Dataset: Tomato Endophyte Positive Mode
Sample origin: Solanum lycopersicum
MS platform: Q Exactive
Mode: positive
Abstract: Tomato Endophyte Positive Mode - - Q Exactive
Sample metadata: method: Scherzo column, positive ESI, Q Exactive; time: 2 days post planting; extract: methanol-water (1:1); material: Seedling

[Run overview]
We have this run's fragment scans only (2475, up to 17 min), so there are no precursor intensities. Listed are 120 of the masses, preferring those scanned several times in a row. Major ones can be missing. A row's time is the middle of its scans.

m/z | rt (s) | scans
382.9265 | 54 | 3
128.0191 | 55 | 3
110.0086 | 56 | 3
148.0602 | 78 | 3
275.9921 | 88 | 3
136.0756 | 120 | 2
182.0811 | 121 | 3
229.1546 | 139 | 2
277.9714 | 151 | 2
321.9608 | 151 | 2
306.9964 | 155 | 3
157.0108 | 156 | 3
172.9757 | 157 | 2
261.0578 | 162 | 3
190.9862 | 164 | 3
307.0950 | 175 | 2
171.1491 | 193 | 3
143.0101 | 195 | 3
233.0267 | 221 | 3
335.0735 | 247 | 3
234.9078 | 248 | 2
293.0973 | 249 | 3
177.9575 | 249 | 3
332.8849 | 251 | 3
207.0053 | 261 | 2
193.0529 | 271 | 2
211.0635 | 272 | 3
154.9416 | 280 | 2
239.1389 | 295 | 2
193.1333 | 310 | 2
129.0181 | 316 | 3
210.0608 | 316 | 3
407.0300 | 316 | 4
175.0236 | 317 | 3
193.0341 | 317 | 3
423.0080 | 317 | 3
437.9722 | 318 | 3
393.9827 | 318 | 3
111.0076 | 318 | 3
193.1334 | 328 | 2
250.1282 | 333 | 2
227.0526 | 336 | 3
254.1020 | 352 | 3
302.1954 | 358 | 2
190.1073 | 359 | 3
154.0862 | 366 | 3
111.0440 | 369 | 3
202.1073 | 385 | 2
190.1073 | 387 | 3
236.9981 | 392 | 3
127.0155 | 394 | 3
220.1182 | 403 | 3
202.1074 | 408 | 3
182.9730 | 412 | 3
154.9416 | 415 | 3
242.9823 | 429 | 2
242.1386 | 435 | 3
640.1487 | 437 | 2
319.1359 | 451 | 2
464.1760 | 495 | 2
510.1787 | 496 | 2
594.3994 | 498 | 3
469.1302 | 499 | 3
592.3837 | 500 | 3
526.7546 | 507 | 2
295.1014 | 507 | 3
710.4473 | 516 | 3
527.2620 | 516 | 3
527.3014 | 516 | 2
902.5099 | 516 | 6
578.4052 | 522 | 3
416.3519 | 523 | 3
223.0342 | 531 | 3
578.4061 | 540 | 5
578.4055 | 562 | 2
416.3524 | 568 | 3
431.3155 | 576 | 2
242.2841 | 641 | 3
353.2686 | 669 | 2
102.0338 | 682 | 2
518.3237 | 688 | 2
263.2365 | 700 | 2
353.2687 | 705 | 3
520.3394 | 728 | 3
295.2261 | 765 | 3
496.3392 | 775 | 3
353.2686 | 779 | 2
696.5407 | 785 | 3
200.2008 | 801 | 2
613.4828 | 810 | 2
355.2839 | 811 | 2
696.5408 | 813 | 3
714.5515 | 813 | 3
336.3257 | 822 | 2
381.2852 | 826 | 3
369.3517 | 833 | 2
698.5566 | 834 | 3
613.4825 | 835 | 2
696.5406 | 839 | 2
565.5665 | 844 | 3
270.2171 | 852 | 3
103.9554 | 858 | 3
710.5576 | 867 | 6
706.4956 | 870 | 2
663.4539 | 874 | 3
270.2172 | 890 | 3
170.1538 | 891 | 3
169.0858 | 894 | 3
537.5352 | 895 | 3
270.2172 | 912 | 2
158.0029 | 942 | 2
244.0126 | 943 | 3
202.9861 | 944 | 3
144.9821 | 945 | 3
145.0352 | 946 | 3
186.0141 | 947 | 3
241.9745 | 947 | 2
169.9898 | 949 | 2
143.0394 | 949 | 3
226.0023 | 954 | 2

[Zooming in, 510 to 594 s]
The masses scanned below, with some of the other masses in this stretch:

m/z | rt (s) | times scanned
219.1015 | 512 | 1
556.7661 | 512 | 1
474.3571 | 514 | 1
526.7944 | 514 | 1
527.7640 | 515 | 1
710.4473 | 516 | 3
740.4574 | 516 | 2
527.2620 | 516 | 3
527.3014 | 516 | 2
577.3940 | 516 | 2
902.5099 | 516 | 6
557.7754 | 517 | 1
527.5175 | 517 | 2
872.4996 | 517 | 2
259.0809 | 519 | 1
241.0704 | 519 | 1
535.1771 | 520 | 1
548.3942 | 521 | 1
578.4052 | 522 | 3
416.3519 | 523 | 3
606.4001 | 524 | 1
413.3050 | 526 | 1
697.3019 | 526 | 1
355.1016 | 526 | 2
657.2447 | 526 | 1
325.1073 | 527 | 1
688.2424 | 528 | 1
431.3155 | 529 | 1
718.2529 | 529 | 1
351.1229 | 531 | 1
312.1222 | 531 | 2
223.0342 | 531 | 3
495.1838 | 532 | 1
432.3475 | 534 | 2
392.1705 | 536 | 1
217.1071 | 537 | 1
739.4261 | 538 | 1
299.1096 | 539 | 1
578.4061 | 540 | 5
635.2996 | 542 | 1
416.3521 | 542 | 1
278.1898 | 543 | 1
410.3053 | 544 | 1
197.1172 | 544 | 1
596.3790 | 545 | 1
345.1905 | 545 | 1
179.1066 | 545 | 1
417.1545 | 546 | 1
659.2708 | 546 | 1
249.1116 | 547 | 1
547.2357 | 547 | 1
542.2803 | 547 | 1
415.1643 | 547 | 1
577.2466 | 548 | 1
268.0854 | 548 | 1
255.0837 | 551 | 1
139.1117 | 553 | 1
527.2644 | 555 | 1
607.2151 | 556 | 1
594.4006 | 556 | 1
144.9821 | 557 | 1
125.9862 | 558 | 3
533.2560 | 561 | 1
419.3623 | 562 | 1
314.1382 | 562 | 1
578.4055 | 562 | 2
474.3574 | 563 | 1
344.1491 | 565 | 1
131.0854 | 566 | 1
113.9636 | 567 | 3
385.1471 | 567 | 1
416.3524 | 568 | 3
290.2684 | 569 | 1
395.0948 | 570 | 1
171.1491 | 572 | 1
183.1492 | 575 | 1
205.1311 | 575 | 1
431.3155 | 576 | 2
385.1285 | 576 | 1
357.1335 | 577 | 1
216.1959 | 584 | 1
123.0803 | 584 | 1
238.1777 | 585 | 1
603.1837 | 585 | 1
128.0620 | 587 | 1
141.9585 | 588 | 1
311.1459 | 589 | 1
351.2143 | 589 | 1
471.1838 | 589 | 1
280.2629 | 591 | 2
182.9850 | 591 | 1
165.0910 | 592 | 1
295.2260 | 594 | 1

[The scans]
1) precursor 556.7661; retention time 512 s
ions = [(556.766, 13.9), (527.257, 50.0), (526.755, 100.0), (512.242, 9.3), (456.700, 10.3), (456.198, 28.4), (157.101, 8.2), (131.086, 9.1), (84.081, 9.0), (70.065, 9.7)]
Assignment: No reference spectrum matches. No formula scored well. Neutral losses: CH2O to 526.755. Fragments with one fitting formula: 157.101 C12H13+, 131.086 C10H11+, 84.081 C5H10N+, 70.065 C4H8N+.

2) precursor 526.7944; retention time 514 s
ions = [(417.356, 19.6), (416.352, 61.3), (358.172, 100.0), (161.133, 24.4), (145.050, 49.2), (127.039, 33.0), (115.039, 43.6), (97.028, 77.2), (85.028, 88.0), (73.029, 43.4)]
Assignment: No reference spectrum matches. No formula scored well. Fragments with one fitting formula: 161.133 C12H17+, 127.039 C6H7O3+, 115.039 C5H7O3+, 97.028 C5H5O2+, 85.028 C4H5O2+, 73.029 C3H5O2+.

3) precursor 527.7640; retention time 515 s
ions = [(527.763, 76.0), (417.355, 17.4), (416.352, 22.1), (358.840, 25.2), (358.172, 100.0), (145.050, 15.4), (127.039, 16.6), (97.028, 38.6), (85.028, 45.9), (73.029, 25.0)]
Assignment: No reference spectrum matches. No formula scored well. Fragments with one fitting formula: 127.039 C6H7O3+, 97.028 C5H5O2+, 85.028 C4H5O2+, 73.029 C3H5O2+.

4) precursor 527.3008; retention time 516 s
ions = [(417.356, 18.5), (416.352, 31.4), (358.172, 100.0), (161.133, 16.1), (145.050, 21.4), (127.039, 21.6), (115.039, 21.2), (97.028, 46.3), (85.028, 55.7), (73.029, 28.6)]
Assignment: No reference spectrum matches. No formula scored well. Fragments with one fitting formula: 161.133 C12H17+, 127.039 C6H7O3+, 115.039 C5H7O3+, 97.028 C5H5O2+, 85.028 C4H5O2+, 73.029 C3H5O2+.

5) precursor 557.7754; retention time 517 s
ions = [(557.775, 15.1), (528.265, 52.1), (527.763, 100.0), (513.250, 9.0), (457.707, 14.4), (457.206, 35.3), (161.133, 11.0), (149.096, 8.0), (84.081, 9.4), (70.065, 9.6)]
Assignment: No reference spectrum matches. No formula scored well. Fragments with one fitting formula: 161.133 C12H17+, 149.096 C10H13O+, 84.081 C5H10N+, 70.065 C4H8N+.

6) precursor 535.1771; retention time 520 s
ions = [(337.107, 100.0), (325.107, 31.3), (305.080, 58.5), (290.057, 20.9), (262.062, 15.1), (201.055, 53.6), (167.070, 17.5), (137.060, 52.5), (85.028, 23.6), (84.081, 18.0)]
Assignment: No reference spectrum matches. No formula scored well. Fragments with one fitting formula: 85.028 C4H5O2+, 84.081 C5H10N+.

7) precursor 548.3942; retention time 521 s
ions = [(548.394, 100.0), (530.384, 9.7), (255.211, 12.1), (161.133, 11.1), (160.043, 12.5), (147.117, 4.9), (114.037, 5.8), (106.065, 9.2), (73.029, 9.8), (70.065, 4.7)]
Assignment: Likely formula C32H53NO6 ([M+H]+, ion C32H54NO6+).
Chance of each structure for C32H53NO6 [M+H]+: CC1CCC2(NC1)OC1CC3C4CCC5CC(OC6OCC(O)C(O)C6O)CCC5(C)C4CCC3(C)C1C2C (in silico), p=0.17; not listed, p=0.83
Fragment ions: 70.065: C4H8N+; 73.029: C3H5O2+; 106.065: C7H8N+; 147.117: C11H15+; 161.133: C12H17+; 255.211: C19H27+; 530.384: C32H52NO5+ (loss of H2O); 548.394: C32H54NO6+ precursor

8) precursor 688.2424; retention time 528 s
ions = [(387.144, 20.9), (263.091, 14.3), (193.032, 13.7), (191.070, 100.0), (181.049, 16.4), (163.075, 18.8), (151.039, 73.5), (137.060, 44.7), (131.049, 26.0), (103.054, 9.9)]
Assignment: Tentative composition C34H42NO12S+.
Fragment ions: 103.054: C8H7+; 131.049: C9H7O+; 137.060: C8H9O2+; 151.039: C8H7O3+; 163.075: C10H11O2+; 181.049: C9H9O4+; 191.070: C11H11O3+; 193.032: C10H9O2S+; 263.091: C14H15O5+; 387.144: C21H23O7+

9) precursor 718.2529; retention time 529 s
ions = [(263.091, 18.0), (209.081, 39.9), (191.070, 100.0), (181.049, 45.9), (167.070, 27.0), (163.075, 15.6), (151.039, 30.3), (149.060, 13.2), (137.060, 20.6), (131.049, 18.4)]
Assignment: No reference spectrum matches. Ranked ion formulas (unconfirmed): C31H44NO18+ 0.43; C29H45NNaO18+ 0.10.

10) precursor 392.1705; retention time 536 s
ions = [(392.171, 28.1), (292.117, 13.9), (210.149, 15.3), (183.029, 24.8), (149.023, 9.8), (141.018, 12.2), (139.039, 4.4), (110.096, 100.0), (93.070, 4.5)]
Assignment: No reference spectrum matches. Ranked ion formulas (unconfirmed): C20H26NO7+ 0.89. If C20H26NO7+: peaks explained: 292.117 C15H18NO5+, 210.149 C12H20NO2+, 183.029 C8H7O5+, 149.023 C8H5O3+, 141.018 C6H5O4+, 139.039 C7H7O3+, 93.070 C7H9+.

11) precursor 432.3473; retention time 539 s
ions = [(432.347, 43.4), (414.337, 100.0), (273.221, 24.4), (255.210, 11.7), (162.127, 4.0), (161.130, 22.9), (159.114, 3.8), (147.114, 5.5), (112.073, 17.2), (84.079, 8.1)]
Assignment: Tentative composition C27H46NO3+. Another ion of the same compound would help confirm this.
Fragment ions: 162.127: C11H16N+; 255.210: C19H27+ (loss of C8H19NO3); 273.221: C19H29O+ (loss of C8H17NO2); 414.337: C27H44NO2+ (loss of H2O); 432.347: C27H46NO3+ precursor

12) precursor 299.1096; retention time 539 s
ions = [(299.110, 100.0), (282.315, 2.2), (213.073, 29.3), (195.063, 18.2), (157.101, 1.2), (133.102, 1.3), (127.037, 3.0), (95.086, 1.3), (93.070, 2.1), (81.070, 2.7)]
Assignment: Tentatively 3R-[3R-(3R-Hydroxybutyryloxy)-butyryloxy)buteric acid, CC(O)CC(=O)OC(C)CC(=O)OC(C)CC(=O)O (C12H20O7, [M+Na]+).
Chance of each structure for C12H20O7 [M+Na]+: 3R-[3R-(3R-Hydroxybutyryloxy)-butyryloxy)buteric acid, CC(O)CC(=O)OC(C)CC(=O)OC(C)CC(=O)O, p=0.65; not listed, p=0.35
Fragment ions: 81.070: C6H9+; 93.070: C7H9+; 95.086: C7H11+; 127.037: C4H8NaO3+ (loss of C8H12O4); 133.102: C10H13+; 157.101: C12H13+; 195.063: C8H12NaO4+ (loss of C4H8O3); 213.073: C8H14NaO5+ (loss of C4H6O2); 299.110: C12H20NaO7+ precursor

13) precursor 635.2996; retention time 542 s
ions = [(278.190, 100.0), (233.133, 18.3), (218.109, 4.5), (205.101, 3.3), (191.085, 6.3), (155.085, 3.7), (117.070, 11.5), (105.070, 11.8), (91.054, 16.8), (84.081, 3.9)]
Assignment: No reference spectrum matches. Ranked ion formulas (unconfirmed): C32H47N2O9S+ 0.25. Fragments with one fitting formula: 117.070 C9H9+, 105.070 C8H9+, 91.054 C7H7+.

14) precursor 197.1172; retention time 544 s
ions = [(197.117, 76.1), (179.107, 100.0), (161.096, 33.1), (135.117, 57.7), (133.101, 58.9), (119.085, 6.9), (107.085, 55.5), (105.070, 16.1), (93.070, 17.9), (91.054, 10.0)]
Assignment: Neutral formula C11H16O3 ([M+H]+); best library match Loliolide, SMILES CC1(C)CC(O)CC2(C)OC(=O)C=C12. No standard was run, so an isomer is possible.
Fragment ions: 91.054: C7H7+ (loss of C4H10O3); 93.070: C7H9+ (loss of C4H8O3); 105.070: C8H9+ (loss of C3H8O3); 107.085: C8H11+ (loss of C3H6O3); 119.085: C9H11+ (loss of C2H6O3); 133.101: C10H13+ (loss of CH2O2 + H2O); 135.117: C10H15+ (loss of CH2O3); 161.096: C11H13O+ (loss of 2 H2O); 179.107: C11H15O2+ (loss of H2O); 197.117: C11H17O3+ precursor

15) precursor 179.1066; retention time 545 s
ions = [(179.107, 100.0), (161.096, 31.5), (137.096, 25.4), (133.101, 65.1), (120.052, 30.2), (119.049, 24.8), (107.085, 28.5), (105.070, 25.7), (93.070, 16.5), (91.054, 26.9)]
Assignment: Comes out with scan 14, and the two masses fit one molecule, C11H16O3, as [M+H]+ there and [M+H-H2O]+ here. That would make the ion C11H15O2+.
Chance of each structure: Loliolide, CC1(C)CC(O)CC2(C)OC(=O)C=C12 as [M+H-H2O]+, p=0.19; 4a,7-dimethyl-6,8a-dihydro-5H-chromen-2-one, CC1=CC2OC(=O)C=CC2(C)CC1 as [M+H]+, p=0.04; not listed, p=0.77
Fragment ions: 91.054: C7H7+ (loss of C4H8O2); 93.070: C7H9+ (loss of C4H6O2); 105.070: C8H9+ (loss of C3H6O2); 107.085: C8H11+ (loss of C3H4O2); 119.049: C8H7O+ (loss of C3H8O); 133.101: C10H13+ (loss of CH2O2); 137.096: C9H13O+ (loss of C2H2O); 161.096: C11H13O+ (loss of H2O); 179.107: C11H15O2+ precursor

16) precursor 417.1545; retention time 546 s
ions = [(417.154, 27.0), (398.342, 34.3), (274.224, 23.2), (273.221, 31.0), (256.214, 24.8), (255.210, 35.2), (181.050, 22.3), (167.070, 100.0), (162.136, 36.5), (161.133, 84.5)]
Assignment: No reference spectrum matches. No formula scored well. Fragments with one fitting formula: 161.133 C12H17+.

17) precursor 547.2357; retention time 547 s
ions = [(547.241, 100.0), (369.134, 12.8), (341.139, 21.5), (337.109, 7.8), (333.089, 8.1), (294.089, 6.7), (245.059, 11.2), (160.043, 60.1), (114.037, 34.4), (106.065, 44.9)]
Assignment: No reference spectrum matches. No formula scored well. Fragments with one fitting formula: 106.065 C7H8N+.

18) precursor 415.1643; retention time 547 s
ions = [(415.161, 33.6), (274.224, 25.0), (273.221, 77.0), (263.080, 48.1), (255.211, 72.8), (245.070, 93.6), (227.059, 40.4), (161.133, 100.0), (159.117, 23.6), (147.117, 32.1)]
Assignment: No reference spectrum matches. No formula scored well. Fragments with one fitting formula: 161.133 C12H17+, 159.117 C12H15+, 147.117 C11H15+.

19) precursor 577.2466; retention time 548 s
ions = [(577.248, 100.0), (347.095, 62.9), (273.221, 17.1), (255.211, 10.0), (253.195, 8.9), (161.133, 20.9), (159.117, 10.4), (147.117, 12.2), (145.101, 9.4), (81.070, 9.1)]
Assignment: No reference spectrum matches. Ranked ion formulas (unconfirmed): C24H42NaO14+ 0.13. Fragments with one fitting formula: 161.133 C12H17+, 159.117 C12H15+, 147.117 C11H15+, 145.101 C11H13+, 81.070 C6H9+.

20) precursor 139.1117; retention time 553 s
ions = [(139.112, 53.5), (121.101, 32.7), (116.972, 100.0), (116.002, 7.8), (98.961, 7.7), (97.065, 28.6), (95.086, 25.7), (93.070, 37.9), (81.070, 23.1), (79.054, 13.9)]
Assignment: Ion formula C9H15O+; adduct and structure open.
Fragment ions: 79.054: C6H7+ (loss of C3H8O); 81.070: C6H9+ (loss of C3H6O); 93.070: C7H9+ (loss of C2H6O); 95.086: C7H11+ (loss of C2H4O); 97.065: C6H9O+ (loss of C3H6); 121.101: C9H13+ (loss of H2O); 139.112: C9H15O+ precursor

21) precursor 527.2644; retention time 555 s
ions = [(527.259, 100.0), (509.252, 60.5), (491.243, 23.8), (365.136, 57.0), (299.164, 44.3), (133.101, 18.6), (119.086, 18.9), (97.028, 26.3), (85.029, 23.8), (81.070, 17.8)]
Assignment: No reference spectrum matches. No formula scored well. Neutral losses: 2 H2O to 491.243. Fragments with one fitting formula: 133.101 C10H13+, 119.086 C9H11+, 97.028 C5H5O2+, 85.029 C4H5O2+, 81.070 C6H9+.

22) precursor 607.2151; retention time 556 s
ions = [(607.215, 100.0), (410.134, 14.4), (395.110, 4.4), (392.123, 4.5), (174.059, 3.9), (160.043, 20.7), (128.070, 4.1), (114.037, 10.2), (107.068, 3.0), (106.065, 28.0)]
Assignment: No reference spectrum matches. No formula scored well. Fragments with one fitting formula: 106.065 C7H8N+.

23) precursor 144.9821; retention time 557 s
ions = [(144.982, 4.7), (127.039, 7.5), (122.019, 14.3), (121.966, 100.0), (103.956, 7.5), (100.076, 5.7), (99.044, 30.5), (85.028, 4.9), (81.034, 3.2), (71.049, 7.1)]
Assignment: Reads as inorganic or metal-containing ion.

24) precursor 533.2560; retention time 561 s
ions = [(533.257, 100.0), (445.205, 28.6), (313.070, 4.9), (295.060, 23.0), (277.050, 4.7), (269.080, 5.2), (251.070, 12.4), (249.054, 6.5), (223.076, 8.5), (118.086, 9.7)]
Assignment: Likely formula C23H42O12 ([M+Na]+, ion C23H42NaO12+).
Fragment ions: 223.076: C15H11O2+; 249.054: C16H9O3+; 251.070: C16H11O3+; 269.080: C16H13O4+; 533.257: C23H42NaO12+ precursor

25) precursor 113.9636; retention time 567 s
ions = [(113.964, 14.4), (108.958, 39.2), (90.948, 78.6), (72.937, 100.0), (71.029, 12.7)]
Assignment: Reads as iron adduct ion (FeC2H4NO+).

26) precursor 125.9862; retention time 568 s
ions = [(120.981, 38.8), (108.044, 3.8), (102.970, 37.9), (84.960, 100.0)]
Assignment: Reads as calcium adduct ion (CaC3H4NO2+).

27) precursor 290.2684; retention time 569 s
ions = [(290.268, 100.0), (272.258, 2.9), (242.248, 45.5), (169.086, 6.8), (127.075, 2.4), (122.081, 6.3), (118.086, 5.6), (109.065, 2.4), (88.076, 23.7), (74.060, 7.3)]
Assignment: Tentative composition C16H36NO3+.
Chance of each structure for C16H36NO3 [M]+: dodecyl-hydroxy-bis(2-hydroxyethyl)azanium, CCCCCCCCCCCC[N+](O)(CCO)CCO, p=0.43; not listed, p=0.57
Fragment ions: 74.060: C3H8NO+; 88.076: C4H10NO+; 109.065: C7H9O+; 118.086: C5H12NO2+ (loss of C11H24O); 122.081: C4H12NO3+ (loss of C12H24); 127.075: C7H11O2+; 242.248: C15H32NO+ (loss of CH4O2); 272.258: C16H34NO2+ (loss of H2O); 290.268: C16H36NO3+ precursor

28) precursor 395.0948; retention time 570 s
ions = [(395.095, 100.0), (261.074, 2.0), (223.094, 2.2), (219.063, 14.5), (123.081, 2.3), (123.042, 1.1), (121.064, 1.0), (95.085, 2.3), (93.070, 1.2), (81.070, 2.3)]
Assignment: Likely formula C16H20O10 ([M+Na]+, ion C16H20NaO10+).
Fragment ions: 81.070: C6H9+; 93.070: C7H9+; 95.085: C7H11+; 121.064: C8H9O+; 123.042: C5H8NaO2+; 123.081: C8H11O+; 219.063: C10H12NaO4+ (loss of C6H8O6); 223.094: C10H16NaO4+ (loss of C6H4O6); 261.074: C12H14NaO5+ (loss of C4H6O5); 395.095: C16H20NaO10+ precursor

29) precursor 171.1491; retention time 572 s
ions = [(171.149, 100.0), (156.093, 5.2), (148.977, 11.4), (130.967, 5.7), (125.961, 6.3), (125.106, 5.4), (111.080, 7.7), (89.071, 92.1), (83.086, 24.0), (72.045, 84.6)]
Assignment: Tentatively 3-Cyclohexyl-1,1-dimethylurea, CN(C)C(=O)NC1CCCCC1 (C9H18N2O, [M+H]+).
Chance of each structure for C9H18N2O [M+H]+: 3-Cyclohexyl-1,1-dimethylurea, CN(C)C(=O)NC1CCCCC1, p=0.54; not listed, p=0.46
Fragment ions: 72.045: C3H6NO+ (loss of C6H13N); 83.086: C6H11+ (loss of C3H8N2O); 89.071: C3H9N2O+ (loss of C6H10); 111.080: C7H11O+ (loss of C2H8N2); 171.149: C9H19N2O+ precursor

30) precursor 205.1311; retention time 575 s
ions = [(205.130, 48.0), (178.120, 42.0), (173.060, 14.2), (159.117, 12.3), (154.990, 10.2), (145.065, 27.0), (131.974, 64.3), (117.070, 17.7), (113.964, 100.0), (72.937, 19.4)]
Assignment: Tentative composition C10H18N2NaO+. Much of the strong signal is not assigned to this ion.

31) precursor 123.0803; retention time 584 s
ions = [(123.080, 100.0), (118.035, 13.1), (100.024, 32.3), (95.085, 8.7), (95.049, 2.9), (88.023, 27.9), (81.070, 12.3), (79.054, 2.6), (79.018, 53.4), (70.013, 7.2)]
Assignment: Likely formula C8H10O ([M+H]+, ion C8H11O+).

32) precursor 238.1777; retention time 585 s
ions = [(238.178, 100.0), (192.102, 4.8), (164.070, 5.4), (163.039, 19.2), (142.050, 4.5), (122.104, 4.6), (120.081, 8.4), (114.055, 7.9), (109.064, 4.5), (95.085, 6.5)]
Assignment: Ion formula C12H25NNaO2+; adduct and structure open. Another ion of the same compound would help confirm this.

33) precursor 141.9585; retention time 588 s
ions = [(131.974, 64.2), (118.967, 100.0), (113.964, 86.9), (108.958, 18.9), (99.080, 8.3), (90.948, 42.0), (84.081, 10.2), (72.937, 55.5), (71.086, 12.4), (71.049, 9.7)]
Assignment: Reads as inorganic or metal-containing ion.

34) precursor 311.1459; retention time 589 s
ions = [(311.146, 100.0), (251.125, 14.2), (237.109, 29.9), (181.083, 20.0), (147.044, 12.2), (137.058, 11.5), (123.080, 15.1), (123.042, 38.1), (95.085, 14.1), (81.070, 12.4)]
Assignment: Tentative composition C14H24NaO6+.
Fragment ions: 81.070: C6H9+; 95.085: C7H11+; 123.042: C5H8NaO2+ (loss of C9H16O4); 123.080: C8H11O+ (loss of C6H13NaO5); 137.058: C6H10NaO2+ (loss of C8H14O4); 147.044: C9H7O2+; 181.083: C8H14NaO3+ (loss of C6H10O3); 237.109: C11H18NaO4+ (loss of C3H6O2); 251.125: C12H20NaO4+ (loss of C2H4O2); 311.146: C14H24NaO6+ precursor

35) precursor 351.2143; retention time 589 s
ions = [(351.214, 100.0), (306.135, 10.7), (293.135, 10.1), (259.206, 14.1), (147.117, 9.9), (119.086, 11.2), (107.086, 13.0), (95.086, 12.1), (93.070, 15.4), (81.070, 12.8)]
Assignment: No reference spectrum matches. No formula scored well. Fragments with one fitting formula: 147.117 C11H15+, 119.086 C9H11+, 107.086 C8H11+, 95.086 C7H11+, 93.070 C7H9+, 81.070 C6H9+.

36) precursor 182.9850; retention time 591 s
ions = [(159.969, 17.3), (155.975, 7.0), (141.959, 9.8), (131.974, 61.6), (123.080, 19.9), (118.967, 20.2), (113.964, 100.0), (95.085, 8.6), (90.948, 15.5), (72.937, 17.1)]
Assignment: Reads as inorganic or metal-containing ion.

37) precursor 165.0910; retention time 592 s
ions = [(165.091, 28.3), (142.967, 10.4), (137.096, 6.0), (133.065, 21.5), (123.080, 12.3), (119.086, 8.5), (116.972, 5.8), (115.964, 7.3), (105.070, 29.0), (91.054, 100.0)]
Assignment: Likely formula C10H12O2 ([M+H]+, ion C10H13O2+).
Chance of each structure for C10H12O2 [M+H]+: Methyl 3-phenylpropionate, COC(=O)CCc1ccccc1, p=0.27; not listed, p=0.73
Fragment ions: 91.054: C7H7+ (loss of C3H6O2); 105.070: C8H9+ (loss of C2H4O2); 119.086: C9H11+ (loss of CH2O2); 123.080: C8H11O+ (loss of C2H2O); 133.065: C9H9O+ (loss of CH4O); 137.096: C9H13O+ (loss of CO); 165.091: C10H13O2+ precursor

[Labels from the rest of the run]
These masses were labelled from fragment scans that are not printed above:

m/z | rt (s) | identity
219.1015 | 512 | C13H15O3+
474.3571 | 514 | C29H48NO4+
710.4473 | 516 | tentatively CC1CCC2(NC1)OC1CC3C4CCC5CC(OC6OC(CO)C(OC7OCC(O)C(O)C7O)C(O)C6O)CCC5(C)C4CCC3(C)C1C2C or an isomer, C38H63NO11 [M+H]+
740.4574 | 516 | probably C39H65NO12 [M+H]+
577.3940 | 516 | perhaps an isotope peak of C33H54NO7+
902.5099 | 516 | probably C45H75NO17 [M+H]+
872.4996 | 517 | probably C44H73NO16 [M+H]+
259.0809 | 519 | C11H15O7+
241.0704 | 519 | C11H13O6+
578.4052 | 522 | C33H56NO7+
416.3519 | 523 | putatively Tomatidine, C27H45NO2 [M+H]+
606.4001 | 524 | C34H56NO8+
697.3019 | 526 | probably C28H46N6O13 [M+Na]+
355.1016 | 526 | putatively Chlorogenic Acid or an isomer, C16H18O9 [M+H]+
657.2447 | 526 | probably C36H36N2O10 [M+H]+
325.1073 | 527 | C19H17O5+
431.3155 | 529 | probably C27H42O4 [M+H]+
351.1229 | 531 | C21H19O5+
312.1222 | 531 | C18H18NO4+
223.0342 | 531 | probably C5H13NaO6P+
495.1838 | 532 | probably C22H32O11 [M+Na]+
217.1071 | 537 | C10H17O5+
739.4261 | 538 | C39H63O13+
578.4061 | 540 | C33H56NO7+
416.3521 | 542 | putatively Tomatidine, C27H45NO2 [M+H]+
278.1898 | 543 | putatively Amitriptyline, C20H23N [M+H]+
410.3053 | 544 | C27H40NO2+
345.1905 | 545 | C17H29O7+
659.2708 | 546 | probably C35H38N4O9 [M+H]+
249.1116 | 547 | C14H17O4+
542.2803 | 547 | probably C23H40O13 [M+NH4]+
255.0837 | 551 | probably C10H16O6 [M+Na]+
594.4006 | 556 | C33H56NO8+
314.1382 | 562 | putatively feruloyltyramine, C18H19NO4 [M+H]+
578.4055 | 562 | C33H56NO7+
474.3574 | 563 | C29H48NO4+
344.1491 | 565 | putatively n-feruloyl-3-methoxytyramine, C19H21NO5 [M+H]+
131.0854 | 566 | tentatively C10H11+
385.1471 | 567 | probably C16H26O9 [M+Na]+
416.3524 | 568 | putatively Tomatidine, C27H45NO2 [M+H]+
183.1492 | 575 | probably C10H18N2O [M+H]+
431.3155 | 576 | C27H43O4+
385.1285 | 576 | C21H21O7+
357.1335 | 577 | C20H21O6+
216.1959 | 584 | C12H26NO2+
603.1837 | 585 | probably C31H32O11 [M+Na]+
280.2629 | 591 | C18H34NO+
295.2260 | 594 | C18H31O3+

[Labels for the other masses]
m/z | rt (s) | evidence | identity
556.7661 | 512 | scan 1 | no label
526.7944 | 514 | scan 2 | no label
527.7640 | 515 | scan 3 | no label
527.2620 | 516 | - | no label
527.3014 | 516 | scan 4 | no label
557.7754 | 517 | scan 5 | no label
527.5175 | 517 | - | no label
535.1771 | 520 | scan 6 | no label
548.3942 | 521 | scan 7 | probably C32H53NO6 [M+H]+
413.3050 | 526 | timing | probably [M+H-H2O]+ of the molecule that gives 431.3155 (C27H42O4)
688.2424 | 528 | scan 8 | tentatively C34H42NO12S+
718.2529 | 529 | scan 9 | no label
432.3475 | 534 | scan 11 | tentatively C27H46NO3+
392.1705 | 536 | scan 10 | no label
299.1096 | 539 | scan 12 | tentatively 3R-[3R-(3R-Hydroxybutyryloxy)-butyryloxy)buteric acid, C12H20O7 [M+Na]+
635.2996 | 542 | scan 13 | no label
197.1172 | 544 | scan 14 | putatively Loliolide, C11H16O3 [M+H]+
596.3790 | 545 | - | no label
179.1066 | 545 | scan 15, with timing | probably [M+H-H2O]+ of the molecule that gives 197.1172 (putatively Loliolide)
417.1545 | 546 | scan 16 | no label
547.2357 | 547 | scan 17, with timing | probably [M+Na]+ of the molecule that gives 542.2803 (C23H40O13)
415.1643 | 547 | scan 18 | no label
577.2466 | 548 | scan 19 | no label
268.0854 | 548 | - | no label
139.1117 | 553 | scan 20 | C9H15O+
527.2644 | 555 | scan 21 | no label
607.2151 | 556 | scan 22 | no label
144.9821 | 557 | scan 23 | probably an inorganic or metal-containing ion
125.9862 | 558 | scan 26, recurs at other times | probably a calcium adduct ion (perhaps background, or a peak's tail)
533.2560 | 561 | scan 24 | probably C23H42O12 [M+Na]+
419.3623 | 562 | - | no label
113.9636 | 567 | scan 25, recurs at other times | probably an iron adduct ion (perhaps background, or a peak's tail)
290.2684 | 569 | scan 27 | tentatively C16H36NO3+
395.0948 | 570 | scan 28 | probably C16H20O10 [M+Na]+
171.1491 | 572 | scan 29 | tentatively 3-Cyclohexyl-1,1-dimethylurea, C9H18N2O [M+H]+
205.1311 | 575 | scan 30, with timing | probably [M+Na]+ of the molecule that gives 183.1492 (C10H18N2O)
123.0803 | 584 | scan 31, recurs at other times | probably C8H10O [M+H]+ (perhaps background, or a peak's tail)
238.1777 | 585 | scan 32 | probably C12H25NNaO2+
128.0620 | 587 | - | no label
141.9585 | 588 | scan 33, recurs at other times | probably an inorganic or metal-containing ion (perhaps background, or a peak's tail)
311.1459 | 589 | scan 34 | tentatively C14H24NaO6+
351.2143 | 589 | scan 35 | no label
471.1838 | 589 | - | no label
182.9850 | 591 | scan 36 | probably an inorganic or metal-containing ion
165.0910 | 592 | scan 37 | probably C10H12O2 [M+H]+

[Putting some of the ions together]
- At 529 s, 2 masses probably come from one molecule, C27H42O4: 431.3155 [M+H]+ and 413.3050 [M+H-H2O]+.
- At 544 s, 2 masses probably come from one molecule, putatively Loliolide (C11H16O3): 197.1172 [M+H]+ and 179.1066 [M+H-H2O]+.
- At 547 s, 2 masses probably come from one molecule, C23H40O13: 542.2803 [M+NH4]+ and 547.2357 [M+Na]+.
- At 575 s, 2 masses probably come from one molecule, C10H18N2O: 183.1492 [M+H]+ and 205.1311 [M+Na]+.